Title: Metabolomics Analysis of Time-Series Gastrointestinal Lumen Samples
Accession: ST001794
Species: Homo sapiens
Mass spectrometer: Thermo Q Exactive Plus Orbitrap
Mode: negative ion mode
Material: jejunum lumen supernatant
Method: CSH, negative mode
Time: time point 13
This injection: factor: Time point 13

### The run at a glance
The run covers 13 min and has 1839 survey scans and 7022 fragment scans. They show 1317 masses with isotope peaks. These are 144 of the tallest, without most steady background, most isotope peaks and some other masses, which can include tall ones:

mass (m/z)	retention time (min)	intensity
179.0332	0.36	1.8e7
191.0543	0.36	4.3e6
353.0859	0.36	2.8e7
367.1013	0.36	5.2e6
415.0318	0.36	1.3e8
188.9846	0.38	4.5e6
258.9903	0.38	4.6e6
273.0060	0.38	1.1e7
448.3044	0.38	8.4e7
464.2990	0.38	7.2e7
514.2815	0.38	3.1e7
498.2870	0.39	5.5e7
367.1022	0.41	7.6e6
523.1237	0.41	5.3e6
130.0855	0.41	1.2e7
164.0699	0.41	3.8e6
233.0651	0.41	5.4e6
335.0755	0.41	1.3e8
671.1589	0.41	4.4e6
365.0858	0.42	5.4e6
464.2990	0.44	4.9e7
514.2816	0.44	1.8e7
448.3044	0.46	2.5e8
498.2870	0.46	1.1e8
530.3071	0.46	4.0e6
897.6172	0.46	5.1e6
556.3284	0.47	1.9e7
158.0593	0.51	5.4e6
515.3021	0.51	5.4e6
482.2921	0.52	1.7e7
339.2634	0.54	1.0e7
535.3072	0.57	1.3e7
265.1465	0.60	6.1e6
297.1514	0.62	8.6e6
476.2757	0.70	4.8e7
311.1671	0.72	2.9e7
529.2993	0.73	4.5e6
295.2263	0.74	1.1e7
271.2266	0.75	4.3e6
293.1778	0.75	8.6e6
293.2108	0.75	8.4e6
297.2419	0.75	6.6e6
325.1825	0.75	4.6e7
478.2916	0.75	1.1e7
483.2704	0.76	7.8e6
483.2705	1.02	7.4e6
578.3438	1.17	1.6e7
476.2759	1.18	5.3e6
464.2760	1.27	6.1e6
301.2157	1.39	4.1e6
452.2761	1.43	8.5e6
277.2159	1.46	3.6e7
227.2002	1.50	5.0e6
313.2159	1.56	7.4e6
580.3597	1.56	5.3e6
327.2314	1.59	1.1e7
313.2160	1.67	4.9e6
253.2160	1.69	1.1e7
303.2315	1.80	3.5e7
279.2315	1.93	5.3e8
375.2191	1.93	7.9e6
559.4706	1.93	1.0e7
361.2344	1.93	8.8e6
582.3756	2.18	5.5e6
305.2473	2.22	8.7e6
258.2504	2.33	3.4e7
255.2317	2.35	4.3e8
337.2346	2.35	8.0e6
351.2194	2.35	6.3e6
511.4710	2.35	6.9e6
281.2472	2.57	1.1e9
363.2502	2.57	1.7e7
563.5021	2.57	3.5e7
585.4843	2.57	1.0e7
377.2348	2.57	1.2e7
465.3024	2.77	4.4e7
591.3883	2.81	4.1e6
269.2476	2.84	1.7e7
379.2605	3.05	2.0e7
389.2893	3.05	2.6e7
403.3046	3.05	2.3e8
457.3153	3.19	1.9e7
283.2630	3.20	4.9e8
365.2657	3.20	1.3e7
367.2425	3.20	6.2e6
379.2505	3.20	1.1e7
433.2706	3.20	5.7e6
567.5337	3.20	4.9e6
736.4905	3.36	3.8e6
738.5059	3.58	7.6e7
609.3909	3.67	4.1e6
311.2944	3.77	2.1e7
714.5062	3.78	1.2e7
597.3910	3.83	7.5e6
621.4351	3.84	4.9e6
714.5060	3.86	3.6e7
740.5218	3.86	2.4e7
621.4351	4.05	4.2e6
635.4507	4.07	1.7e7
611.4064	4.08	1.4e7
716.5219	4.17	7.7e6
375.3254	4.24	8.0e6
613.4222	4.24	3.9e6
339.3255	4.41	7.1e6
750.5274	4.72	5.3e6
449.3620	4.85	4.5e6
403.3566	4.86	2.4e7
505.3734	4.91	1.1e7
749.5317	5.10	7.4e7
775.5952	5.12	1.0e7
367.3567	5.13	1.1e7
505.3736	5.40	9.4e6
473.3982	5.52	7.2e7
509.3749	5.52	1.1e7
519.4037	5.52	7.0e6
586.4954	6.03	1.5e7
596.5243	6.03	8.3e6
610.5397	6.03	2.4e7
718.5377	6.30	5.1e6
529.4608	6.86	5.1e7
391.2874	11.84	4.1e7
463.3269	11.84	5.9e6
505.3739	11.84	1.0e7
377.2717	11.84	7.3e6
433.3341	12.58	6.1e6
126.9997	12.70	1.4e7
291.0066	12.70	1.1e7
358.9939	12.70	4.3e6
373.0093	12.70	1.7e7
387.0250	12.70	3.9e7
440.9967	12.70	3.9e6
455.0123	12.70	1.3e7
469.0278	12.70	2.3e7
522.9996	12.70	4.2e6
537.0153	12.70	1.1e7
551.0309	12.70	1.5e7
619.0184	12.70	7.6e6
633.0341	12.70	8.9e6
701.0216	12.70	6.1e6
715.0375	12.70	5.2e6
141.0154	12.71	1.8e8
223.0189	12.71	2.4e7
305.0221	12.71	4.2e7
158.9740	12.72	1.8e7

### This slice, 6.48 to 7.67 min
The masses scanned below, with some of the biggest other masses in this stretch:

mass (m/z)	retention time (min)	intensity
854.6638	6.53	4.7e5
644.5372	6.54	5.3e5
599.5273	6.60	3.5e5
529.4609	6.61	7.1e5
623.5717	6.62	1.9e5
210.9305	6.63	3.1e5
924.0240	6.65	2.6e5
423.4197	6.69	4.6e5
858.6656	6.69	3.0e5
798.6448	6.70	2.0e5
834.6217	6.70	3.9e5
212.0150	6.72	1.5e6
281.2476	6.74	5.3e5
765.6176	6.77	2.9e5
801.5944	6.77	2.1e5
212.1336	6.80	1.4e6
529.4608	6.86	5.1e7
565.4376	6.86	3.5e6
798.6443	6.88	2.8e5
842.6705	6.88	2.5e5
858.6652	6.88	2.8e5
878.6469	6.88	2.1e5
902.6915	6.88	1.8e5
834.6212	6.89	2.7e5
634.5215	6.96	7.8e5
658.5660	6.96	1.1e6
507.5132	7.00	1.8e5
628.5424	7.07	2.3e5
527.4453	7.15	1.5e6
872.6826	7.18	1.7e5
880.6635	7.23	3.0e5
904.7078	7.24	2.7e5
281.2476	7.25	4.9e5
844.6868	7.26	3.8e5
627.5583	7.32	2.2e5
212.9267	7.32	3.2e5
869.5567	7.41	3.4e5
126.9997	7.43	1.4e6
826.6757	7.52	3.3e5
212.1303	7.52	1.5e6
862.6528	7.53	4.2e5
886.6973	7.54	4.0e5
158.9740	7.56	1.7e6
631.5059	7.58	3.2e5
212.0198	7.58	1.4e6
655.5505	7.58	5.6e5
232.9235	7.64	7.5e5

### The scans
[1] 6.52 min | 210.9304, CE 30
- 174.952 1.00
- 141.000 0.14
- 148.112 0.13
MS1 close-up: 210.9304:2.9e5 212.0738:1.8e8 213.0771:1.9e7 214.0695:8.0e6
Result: Reads as inorganic or metal-containing ion. A better scan would help confirm this. Estimated probability 0.78.

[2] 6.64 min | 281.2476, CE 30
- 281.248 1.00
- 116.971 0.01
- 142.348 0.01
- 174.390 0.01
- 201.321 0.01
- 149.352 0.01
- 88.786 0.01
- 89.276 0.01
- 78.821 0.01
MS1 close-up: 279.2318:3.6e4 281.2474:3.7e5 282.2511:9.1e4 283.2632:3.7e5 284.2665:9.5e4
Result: Composition C18H33O2-; not identified further. A better scan would help confirm this.

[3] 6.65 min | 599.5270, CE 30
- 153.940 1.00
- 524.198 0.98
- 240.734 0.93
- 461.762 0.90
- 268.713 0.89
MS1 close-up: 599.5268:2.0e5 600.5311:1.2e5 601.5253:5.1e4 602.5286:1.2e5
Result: Reads as inorganic or metal-containing ion. Estimated probability 0.65.

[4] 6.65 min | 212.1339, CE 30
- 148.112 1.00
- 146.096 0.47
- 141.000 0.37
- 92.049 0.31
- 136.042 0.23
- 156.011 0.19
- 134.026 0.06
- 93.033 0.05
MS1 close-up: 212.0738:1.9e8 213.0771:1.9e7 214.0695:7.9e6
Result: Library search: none. Formula: undetermined. The spectrum may be mixed.

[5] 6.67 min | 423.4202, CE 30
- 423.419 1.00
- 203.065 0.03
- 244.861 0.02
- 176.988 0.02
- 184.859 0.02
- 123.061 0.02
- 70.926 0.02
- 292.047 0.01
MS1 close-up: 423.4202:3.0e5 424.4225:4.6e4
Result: Ion formula probably C28H55O2-.

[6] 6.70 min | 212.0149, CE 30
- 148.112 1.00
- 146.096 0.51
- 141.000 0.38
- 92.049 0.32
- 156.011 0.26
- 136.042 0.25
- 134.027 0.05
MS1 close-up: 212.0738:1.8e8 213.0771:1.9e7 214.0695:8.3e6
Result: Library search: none. Formula: undetermined. The spectrum may be mixed.

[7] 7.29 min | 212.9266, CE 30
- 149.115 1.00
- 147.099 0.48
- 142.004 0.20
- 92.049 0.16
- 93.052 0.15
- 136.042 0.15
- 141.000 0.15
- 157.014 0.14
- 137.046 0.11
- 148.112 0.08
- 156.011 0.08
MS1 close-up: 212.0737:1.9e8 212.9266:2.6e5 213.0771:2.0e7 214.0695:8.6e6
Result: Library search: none. Formula: undetermined. The spectrum may be mixed.

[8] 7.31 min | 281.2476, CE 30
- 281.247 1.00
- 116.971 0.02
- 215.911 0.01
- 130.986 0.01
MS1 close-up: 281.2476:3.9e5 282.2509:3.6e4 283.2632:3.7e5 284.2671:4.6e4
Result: Ion formula probably C18H33O2-.

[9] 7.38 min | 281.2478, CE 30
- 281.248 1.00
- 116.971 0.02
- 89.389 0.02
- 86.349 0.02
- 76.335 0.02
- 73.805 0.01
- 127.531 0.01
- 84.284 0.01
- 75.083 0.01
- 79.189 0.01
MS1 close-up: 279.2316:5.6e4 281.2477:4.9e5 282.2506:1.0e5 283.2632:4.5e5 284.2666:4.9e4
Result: Ion formula probably C18H33O2-. A better scan would help confirm this.

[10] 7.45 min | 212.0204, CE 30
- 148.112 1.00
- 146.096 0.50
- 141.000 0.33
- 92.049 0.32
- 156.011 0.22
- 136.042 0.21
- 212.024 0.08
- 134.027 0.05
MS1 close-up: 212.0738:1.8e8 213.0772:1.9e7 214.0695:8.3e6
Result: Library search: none. Formula: undetermined. The spectrum may be mixed.

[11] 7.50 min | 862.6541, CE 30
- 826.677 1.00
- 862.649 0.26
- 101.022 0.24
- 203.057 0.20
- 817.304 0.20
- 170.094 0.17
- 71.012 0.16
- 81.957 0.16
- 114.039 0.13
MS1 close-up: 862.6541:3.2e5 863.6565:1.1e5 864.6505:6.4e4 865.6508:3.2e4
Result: Likely the lipid HexCer 42:1;O3 (C48H93NO9, [M+Cl]-). A better scan would help confirm this. Estimated probability 0.70.
Fragment ions:
203.057 C11H9NO3-•
826.677 C48H92NO9- loss of HCl
862.649 precursor

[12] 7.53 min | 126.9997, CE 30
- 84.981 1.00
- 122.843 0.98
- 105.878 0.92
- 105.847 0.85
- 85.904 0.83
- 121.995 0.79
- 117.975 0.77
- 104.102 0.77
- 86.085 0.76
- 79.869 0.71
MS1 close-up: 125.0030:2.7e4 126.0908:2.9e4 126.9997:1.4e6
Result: Reads as inorganic or metal-containing ion. Estimated probability 0.65.

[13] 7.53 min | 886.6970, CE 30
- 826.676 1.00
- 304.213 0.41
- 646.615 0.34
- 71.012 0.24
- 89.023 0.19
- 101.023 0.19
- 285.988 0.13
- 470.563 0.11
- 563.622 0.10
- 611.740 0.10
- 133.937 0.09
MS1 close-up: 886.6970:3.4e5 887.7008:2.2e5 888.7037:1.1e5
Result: Comes out with scan 11, and the two masses fit one molecule, C48H93NO9, as [M+Cl]- there and [M+CH3COO]- here. [M+CH3COO]- of HexCer 42:1;O3, C48H93NO9. Estimated probability 0.92.
Fragment ions:
89.023 C3H5O3-
101.023 C4H5O3-
826.676 C48H92NO9- loss of C2H4O2

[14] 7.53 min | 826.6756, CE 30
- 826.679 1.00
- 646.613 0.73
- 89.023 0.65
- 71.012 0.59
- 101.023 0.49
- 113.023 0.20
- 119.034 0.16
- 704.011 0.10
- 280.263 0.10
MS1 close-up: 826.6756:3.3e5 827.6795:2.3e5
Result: Appears at about the same time as scan 11, and the two masses fit one molecule, C48H93NO9, as [M+Cl]- there and [M-H]- here. Going by this scan only: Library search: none. Formula: undetermined. Precursor loses C6H12O6 to 646.613.

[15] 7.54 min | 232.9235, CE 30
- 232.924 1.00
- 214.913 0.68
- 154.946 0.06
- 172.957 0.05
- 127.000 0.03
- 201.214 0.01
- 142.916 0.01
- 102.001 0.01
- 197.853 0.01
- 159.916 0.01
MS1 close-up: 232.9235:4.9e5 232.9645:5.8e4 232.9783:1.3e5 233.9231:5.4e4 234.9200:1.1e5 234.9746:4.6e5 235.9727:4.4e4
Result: Reads as inorganic or metal-containing ion. Estimated probability 0.80.

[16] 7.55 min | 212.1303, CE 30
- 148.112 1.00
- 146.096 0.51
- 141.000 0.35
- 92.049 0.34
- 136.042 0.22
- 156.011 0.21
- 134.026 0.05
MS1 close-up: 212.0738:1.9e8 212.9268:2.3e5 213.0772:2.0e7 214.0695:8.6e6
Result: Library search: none. Formula: undetermined. The spectrum may be mixed.

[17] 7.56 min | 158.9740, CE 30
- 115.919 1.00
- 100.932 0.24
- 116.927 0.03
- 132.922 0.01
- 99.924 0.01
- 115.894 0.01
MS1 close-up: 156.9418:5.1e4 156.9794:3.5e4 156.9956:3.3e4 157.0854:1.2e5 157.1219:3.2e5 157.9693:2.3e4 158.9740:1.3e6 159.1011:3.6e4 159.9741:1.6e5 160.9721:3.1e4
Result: Reads as inorganic or metal-containing ion. Estimated probability 0.80.

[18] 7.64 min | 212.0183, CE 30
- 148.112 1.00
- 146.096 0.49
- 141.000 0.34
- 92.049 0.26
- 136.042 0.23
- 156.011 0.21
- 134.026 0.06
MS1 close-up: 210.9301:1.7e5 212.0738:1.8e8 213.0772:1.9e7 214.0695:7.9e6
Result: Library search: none. Formula: undetermined. The spectrum may be mixed.

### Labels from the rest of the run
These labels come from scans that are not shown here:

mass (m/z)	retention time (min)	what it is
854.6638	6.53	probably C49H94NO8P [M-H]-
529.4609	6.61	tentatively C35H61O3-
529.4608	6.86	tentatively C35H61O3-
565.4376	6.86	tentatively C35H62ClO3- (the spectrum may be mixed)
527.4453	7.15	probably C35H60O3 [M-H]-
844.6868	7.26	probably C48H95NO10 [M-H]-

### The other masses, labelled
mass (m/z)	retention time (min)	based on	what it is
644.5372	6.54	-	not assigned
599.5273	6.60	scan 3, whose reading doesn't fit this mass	not assigned
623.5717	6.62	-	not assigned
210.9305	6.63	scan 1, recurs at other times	probably an inorganic or metal-containing ion (perhaps background, or a peak's tail)
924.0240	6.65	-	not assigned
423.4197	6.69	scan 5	tentatively C28H55O2-
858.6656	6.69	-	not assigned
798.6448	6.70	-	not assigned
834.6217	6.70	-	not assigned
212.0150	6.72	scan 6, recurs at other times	not assigned (perhaps background, or a peak's tail)
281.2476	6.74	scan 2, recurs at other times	probably C18H33O2- (perhaps background, or a peak's tail)
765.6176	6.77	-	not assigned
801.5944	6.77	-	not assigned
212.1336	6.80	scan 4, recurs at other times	not assigned (perhaps background, or a peak's tail)
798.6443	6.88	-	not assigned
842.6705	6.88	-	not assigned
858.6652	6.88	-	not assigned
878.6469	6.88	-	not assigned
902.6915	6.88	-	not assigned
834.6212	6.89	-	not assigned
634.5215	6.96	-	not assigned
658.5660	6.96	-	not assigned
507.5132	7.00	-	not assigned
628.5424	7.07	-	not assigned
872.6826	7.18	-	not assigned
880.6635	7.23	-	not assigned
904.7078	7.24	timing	probably [M+CH3COO]- of the molecule that gives 844.6868 (C48H95NO10)
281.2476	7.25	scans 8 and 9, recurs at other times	tentatively C18H33O2- (perhaps background, or a peak's tail)
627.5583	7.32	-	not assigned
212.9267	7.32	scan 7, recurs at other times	not assigned (perhaps background, or a peak's tail)
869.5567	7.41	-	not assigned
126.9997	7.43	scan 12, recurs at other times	probably an inorganic or metal-containing ion (perhaps background, or a peak's tail)
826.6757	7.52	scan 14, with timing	probably [M-H]- of the molecule that gives 862.6528 (likely HexCer 42:1;O3)
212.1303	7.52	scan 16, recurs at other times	not assigned (perhaps background, or a peak's tail)
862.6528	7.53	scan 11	likely HexCer 42:1;O3, C48H93NO9 [M+Cl]-
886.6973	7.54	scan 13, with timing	probably [M+CH3COO]- of the molecule that gives 862.6528 (likely HexCer 42:1;O3)
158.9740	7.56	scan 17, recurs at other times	probably an inorganic or metal-containing ion (perhaps background, or a peak's tail)
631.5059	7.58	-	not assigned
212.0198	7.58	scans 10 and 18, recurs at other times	not assigned (perhaps background, or a peak's tail)
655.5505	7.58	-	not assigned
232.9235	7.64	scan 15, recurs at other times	probably an inorganic or metal-containing ion (perhaps background, or a peak's tail)

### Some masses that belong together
- At 7.26 min, 2 masses probably come from one molecule, C48H95NO10: 844.6868 [M-H]- and 904.7078 [M+CH3COO]-.
- At 7.53 min, 3 masses probably come from one molecule, likely HexCer 42:1;O3 (C48H93NO9): 862.6528 [M+Cl]-, 826.6757 [M-H]- and 886.6973 [M+CH3COO]-.